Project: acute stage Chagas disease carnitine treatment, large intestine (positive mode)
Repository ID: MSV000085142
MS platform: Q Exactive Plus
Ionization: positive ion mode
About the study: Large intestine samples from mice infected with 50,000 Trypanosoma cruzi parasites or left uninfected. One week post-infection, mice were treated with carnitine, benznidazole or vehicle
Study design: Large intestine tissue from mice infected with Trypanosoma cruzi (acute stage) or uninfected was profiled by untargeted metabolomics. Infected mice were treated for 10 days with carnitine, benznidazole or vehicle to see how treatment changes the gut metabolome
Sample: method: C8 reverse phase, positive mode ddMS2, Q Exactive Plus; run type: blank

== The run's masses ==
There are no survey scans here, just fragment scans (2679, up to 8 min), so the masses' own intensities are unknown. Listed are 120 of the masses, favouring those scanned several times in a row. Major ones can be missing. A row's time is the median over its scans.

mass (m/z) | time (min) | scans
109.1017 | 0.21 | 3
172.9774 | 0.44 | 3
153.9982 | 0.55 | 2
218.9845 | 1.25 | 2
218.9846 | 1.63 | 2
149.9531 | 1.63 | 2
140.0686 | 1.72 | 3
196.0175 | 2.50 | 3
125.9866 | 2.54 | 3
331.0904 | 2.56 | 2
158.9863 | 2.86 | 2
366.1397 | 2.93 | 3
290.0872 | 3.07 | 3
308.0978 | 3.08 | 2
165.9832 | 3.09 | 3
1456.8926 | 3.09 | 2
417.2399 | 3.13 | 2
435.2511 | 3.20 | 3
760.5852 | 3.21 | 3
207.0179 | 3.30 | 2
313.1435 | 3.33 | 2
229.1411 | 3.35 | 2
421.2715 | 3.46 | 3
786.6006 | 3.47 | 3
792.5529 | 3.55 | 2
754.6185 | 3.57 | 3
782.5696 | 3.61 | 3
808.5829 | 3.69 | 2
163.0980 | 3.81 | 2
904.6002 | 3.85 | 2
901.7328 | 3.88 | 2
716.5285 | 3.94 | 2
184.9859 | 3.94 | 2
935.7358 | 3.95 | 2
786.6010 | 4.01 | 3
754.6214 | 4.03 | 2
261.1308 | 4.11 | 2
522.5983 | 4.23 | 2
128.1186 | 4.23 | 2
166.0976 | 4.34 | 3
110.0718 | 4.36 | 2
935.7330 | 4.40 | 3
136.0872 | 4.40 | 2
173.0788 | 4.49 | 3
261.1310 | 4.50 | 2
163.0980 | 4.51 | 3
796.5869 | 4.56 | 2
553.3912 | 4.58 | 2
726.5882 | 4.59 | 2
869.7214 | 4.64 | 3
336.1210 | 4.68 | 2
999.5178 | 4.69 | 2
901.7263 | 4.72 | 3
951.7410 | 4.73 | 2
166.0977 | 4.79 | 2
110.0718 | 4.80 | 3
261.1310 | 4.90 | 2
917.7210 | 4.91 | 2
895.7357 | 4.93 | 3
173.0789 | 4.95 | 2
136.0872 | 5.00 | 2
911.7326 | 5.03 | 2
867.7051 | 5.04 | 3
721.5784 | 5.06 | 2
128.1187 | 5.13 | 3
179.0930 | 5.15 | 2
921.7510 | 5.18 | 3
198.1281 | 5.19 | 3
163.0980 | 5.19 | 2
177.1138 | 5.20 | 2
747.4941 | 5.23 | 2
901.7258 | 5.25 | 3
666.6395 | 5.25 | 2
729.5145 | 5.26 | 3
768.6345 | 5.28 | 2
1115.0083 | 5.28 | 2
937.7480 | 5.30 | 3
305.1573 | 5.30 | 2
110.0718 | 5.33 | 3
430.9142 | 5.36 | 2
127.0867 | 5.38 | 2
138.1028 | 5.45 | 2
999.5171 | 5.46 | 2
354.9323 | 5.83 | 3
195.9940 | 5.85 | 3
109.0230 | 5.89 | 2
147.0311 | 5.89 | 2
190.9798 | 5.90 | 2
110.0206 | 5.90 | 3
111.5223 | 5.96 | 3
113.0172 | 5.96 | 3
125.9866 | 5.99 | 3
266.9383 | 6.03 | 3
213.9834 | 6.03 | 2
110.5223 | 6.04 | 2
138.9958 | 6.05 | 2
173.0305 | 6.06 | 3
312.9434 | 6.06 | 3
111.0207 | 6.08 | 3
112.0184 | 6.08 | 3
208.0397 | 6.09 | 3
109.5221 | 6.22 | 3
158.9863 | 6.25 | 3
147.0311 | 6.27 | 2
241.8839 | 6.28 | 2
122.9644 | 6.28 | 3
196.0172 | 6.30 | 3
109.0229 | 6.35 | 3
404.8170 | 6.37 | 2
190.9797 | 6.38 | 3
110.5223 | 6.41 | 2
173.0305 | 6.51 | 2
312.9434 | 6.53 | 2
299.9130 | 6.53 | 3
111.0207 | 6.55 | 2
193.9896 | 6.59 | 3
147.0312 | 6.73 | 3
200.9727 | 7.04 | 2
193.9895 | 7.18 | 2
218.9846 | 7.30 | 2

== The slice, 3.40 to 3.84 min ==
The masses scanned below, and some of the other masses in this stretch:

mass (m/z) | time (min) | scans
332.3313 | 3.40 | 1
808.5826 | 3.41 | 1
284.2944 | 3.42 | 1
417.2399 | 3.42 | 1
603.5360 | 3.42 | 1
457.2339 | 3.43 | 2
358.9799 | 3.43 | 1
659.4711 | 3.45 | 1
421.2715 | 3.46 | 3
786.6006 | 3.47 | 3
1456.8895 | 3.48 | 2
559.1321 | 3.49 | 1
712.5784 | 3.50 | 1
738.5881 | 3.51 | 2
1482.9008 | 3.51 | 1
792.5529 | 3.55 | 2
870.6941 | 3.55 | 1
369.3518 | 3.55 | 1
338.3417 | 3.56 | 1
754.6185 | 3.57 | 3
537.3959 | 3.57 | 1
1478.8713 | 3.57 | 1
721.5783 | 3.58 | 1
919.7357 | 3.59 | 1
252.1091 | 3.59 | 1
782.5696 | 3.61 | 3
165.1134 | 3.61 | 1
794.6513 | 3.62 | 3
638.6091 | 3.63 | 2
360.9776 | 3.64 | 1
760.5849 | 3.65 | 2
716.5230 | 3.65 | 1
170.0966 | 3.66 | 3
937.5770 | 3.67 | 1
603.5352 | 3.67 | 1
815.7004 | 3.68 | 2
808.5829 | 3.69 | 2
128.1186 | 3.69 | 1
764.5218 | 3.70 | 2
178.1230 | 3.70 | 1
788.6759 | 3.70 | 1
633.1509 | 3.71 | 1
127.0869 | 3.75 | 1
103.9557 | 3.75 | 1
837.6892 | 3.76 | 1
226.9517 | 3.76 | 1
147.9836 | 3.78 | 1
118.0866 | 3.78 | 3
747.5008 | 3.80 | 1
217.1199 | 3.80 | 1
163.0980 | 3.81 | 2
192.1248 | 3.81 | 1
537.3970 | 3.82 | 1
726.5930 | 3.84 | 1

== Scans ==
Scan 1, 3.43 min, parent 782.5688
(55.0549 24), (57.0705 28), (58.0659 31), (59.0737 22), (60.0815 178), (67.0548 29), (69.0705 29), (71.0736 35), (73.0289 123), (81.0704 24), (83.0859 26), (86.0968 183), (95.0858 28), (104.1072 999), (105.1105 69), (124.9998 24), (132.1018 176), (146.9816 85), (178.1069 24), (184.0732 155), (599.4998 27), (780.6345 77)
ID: Tentative composition C42H82NNaO8P+. A better scan would help confirm this.

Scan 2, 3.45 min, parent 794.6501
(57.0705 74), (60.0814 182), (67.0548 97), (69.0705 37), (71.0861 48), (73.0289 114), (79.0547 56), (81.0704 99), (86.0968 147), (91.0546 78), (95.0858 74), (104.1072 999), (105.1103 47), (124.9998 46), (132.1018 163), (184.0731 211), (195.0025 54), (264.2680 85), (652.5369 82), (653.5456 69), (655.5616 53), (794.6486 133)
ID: By mass alone: 104.1072 C5H14NO+, 86.0968 C5H12N+, 81.0704 C6H9+, 73.0289 C3H5O2+, 60.0814 C3H10N+. Possible markers: 104.1072 (choline). Formula: undetermined. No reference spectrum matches.

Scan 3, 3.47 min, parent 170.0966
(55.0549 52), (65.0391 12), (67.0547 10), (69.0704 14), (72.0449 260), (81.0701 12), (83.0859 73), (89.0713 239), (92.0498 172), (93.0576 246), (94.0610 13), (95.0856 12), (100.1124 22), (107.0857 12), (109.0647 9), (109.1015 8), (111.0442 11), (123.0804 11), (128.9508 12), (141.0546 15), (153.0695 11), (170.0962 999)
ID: Neutral losses: C6H6 to 92.0498. Fragment formulas: 92.0498 C6H6N+, 55.0549 C4H7+. The ion is C12H12N+.

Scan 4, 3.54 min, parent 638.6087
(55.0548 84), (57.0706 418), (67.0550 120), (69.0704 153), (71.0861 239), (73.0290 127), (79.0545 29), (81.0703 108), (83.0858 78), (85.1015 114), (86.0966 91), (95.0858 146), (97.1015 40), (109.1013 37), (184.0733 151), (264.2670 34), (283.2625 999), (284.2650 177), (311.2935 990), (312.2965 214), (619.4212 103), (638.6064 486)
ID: Fragments: 95.0858 C7H11+, 71.0861 C5H11+, 69.0704 C5H9+, 57.0706 C4H9+. The ion is C40H80NO4+.

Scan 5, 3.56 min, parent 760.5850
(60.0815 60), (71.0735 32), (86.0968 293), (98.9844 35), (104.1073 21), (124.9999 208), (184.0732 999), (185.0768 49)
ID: Fragment formulas: 184.0732 C5H15NO4P+, 124.9999 C2H6O4P+, 86.0968 C5H12N+, 60.0815 C3H10N+. Level 3: PC 34:1 | C42H82NO8P | [M+H]+.

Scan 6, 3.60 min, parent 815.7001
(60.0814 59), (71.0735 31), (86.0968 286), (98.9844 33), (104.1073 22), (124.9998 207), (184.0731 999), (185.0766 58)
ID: Peaks explained: 184.0731 C5H15NO4P+, 124.9998 C2H6O4P+, 86.0968 C5H12N+, 60.0814 C3H10N+. [M+H]+ of SM 42:1;O2, C47H95N2O6P (rule-based lipid annotation).

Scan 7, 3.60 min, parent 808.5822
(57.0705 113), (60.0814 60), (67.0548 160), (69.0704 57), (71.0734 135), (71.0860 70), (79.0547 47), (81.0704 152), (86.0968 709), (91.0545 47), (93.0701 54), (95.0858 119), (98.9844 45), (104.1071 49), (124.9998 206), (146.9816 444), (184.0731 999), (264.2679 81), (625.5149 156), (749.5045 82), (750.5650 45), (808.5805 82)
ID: Peaks explained: 146.9816 C2H5NaO4P+, 86.0968 C5H12N+, 67.0548 C5H7+. Tentative composition C44H84NNaO8P+.

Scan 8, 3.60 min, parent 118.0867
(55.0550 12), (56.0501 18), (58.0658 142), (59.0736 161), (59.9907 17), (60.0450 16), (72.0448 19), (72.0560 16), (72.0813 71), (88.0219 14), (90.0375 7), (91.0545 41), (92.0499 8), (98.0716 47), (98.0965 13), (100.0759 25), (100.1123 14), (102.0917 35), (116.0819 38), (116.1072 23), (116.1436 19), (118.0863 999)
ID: Fragments: 100.0759 C5H10NO+, 72.0813 C4H10N+, 72.0448 C3H6NO+, 58.0658 C3H8N+. The ion is C5H12NO2+.

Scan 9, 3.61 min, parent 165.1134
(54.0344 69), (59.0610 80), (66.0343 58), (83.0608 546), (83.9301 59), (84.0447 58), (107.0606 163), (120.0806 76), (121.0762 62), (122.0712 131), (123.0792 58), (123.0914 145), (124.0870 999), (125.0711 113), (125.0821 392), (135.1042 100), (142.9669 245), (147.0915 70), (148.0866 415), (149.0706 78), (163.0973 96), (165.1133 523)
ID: Assigned ions: 124.0870 C6H10N3+, 83.0608 C4H7N2+. The ion is C8H13N4+.

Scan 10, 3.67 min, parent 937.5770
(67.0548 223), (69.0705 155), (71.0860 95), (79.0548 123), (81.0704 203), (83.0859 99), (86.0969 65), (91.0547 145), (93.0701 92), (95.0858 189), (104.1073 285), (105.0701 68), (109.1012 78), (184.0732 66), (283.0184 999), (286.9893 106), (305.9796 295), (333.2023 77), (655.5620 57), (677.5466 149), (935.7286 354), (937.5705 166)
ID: Fragments: 283.0184 C6H13NaO9P+, 81.0704 C6H9+, 67.0548 C5H7+. Probably PI 40:4, C49H87O13P, as [M+Na]+.

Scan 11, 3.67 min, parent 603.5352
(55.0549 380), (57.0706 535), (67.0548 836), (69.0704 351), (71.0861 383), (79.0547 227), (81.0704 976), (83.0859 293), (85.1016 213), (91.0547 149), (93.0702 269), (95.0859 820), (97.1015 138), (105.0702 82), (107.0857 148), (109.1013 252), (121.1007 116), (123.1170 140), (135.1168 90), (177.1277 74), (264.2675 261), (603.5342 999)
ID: Assigned ions: 95.0859 C7H11+, 81.0704 C6H9+, 67.0548 C5H7+. The ion is C39H71O4+. Class: Glycerolipids.

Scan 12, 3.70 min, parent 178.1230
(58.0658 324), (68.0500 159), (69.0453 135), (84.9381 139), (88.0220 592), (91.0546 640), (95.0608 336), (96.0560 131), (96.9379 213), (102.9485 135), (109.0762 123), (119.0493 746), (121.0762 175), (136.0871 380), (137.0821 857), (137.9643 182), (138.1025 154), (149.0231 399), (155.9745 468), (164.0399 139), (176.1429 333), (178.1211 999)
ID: Neutral losses: C3H9N to 119.0493. By mass alone: 136.0871 C7H10N3+, 121.0762 C7H9N2+, 91.0546 C7H7+, 68.0500 C4H6N+, 58.0658 C3H8N+. Possible markers: 91.0546 (benzyl or tropylium). Formula: undetermined. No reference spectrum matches.

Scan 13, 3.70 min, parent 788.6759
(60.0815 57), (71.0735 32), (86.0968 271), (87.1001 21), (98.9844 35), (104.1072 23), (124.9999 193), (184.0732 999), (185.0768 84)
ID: By mass alone: 86.0968 C5H12N+, 60.0815 C3H10N+. Formula: undetermined. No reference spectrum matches.

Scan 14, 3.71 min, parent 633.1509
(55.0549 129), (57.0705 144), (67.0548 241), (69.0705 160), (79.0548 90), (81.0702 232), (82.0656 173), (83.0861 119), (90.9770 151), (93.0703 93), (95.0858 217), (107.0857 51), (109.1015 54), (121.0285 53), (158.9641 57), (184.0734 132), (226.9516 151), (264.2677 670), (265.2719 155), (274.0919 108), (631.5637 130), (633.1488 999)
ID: By mass alone: 95.0858 C7H11+, 82.0656 C5H8N+, 81.0702 C6H9+, 69.0705 C5H9+, 67.0548 C5H7+. Formula: undetermined. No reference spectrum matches.

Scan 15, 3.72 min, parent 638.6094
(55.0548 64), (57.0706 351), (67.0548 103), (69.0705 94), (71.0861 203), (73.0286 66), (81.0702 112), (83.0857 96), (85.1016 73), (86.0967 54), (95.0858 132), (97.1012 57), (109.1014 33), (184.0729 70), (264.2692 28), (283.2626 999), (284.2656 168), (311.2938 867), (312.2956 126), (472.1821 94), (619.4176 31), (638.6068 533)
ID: Assigned product ions: 311.2938 C20H39O2+, 283.2626 C18H35O2+, 95.0858 C7H11+, 81.0702 C6H9+, 71.0861 C5H11+, 57.0706 C4H9+. The ion is C40H80NO4+.

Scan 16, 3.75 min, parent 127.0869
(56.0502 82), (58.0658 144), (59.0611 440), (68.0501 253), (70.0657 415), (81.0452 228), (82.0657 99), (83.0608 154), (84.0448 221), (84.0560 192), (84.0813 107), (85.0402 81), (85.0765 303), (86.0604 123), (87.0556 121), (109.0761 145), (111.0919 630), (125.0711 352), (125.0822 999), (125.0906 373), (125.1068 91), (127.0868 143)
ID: Neutral losses: H2O to 109.0761, C2H2O to 85.0765, HNCO to 84.0813, C2H6O to 81.0452. Peaks explained: 85.0765 C4H9N2+, 70.0657 C4H8N+, 68.0501 C4H6N+, 59.0611 C2H7N2+. The ion is C6H11N2O+.

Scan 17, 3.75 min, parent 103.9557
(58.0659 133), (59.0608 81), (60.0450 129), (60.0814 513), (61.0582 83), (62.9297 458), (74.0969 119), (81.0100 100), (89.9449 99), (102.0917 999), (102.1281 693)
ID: Formula: undetermined. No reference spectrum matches.

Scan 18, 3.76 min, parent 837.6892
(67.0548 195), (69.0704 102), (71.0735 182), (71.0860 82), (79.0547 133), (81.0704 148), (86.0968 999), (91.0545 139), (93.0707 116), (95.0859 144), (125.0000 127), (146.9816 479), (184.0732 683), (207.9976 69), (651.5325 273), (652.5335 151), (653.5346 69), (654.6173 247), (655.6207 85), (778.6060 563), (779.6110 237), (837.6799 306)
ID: By mass alone: 95.0859 C7H11+, 91.0545 C7H7+, 86.0968 C5H12N+, 81.0704 C6H9+, 67.0548 C5H7+. Formula: undetermined. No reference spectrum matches.

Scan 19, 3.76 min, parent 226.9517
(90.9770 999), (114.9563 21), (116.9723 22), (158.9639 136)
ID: Likely salt cluster ion.

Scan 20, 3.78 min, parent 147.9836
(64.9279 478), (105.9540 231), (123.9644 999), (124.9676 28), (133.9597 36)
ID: Likely inorganic or metal-containing ion.

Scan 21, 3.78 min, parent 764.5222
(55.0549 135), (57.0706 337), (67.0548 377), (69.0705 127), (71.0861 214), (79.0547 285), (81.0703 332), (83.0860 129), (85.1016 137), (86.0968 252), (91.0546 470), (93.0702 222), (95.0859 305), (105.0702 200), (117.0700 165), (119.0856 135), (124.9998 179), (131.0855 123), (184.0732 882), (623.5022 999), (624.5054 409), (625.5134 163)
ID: Neutral losses: C2H8NO4P to 623.5022. Assigned ions: 184.0732 C5H15NO4P+, 91.0546 C7H7+, 67.0548 C5H7+, 57.0706 C4H9+. The ion is C43H75NO8P+.

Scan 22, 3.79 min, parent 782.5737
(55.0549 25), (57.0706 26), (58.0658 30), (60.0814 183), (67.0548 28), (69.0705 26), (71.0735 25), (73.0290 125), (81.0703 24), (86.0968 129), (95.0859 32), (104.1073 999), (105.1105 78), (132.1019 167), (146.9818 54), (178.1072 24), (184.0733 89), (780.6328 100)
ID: This mass peaks at the same time as that of scan 5, and the two masses fit one molecule, C42H82NO8P, as [M+H]+ there and [M+Na]+ here. From this scan alone: By mass alone: 132.1019 C6H14NO2+, 104.1073 C5H14NO+, 86.0968 C5H12N+, 73.0290 C3H5O2+, 60.0814 C3H10N+. Possible markers: 104.1073 (choline). Formula: undetermined. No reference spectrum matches.

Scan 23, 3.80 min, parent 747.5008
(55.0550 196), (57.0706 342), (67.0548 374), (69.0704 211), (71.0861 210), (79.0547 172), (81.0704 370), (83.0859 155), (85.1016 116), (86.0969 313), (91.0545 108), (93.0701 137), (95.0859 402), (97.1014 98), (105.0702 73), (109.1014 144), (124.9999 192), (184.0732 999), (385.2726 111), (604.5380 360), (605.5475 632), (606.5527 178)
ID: By mass alone: 95.0859 C7H11+, 86.0969 C5H12N+, 81.0704 C6H9+, 67.0548 C5H7+, 57.0706 C4H9+. Formula: undetermined. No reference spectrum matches.

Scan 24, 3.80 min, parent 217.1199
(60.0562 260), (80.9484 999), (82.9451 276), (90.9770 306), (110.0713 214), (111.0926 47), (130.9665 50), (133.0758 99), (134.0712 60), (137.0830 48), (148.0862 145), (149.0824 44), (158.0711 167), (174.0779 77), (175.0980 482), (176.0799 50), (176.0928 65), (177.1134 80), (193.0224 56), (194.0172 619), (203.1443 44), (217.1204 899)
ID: Tentative composition C10H13N6+. This spectrum alone may not be enough to confirm it.

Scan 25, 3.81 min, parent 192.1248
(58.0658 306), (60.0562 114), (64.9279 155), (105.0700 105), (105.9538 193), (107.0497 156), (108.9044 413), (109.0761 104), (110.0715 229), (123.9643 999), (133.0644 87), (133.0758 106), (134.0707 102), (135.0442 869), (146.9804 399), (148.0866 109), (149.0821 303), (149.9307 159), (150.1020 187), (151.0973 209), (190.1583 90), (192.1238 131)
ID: Tentative composition C9H14N5+. Another ion of the same compound would help confirm this. Much of the strong signal is not assigned to this ion.

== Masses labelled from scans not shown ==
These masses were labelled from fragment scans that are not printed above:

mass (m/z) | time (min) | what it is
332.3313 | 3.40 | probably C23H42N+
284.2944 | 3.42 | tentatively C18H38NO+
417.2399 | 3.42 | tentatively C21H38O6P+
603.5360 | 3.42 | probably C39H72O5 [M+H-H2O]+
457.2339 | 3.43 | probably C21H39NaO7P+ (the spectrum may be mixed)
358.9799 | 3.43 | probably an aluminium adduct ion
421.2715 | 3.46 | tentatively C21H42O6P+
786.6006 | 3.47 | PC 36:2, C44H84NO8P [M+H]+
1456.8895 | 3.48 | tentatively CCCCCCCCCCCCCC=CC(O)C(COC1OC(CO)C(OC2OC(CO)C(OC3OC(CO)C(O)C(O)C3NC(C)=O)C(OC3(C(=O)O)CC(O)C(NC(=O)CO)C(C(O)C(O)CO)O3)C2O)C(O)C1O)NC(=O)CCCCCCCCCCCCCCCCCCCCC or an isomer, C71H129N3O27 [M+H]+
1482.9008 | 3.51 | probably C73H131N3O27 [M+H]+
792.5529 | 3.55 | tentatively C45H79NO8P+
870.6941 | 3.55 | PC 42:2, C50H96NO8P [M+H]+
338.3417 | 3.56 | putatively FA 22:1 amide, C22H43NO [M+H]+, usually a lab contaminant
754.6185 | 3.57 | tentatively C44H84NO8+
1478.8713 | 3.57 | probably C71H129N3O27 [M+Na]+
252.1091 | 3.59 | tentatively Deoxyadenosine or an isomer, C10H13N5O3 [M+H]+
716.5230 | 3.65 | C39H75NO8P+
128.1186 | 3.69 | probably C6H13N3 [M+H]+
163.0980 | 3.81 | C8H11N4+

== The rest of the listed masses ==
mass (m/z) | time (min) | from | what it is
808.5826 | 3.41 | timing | probably [M+Na]+ of the molecule that gives 786.6006 (PC 36:2)
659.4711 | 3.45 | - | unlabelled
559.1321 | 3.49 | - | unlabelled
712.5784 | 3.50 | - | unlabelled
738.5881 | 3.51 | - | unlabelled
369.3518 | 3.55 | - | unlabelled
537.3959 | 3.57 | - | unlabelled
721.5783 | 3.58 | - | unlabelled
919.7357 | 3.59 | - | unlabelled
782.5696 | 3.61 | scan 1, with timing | probably [M+Na]+ of the molecule that gives 760.5849 (PC 34:1)
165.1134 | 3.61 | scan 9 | C8H13N4+
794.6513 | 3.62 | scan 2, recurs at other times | unlabelled (perhaps background, or a peak's tail)
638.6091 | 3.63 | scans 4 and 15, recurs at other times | probably C40H80NO4+ (perhaps background, or a peak's tail)
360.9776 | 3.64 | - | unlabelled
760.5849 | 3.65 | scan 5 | PC 34:1, C42H82NO8P [M+H]+
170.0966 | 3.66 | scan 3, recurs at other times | probably C12H12N+ (perhaps background, or a peak's tail)
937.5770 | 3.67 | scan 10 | likely PI 40:4, C49H87O13P [M+Na]+
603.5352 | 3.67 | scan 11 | C39H71O4+
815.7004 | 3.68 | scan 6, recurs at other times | SM 42:1;O2, C47H95N2O6P [M+H]+ (perhaps background, or a peak's tail)
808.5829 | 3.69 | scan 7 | tentatively C44H84NNaO8P+
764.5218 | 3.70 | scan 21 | C43H75NO8P+
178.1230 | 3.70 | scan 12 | unlabelled
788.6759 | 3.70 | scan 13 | unlabelled
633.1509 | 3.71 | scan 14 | unlabelled
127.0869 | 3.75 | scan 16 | C6H11N2O+
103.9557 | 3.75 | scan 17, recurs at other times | unlabelled (perhaps background, or a peak's tail)
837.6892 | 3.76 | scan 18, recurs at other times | unlabelled (perhaps background, or a peak's tail)
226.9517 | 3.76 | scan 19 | probably a salt cluster ion
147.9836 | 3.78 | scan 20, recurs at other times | probably an inorganic or metal-containing ion (perhaps background, or a peak's tail)
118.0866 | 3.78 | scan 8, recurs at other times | C5H12NO2+ (perhaps background, or a peak's tail)
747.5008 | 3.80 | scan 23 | unlabelled
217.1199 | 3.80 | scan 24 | tentatively C10H13N6+
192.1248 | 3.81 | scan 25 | tentatively C9H14N5+ (the spectrum may be mixed)
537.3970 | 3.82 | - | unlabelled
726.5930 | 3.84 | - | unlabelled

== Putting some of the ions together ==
- At 3.47 min, 2 masses probably come from one molecule, PC 36:2 (C44H84NO8P): 786.6006 [M+H]+ and 808.5826 [M+Na]+.
- At 3.65 min, 2 masses probably come from one molecule, PC 34:1 (C42H82NO8P): 760.5849 [M+H]+ and 782.5696 [M+Na]+.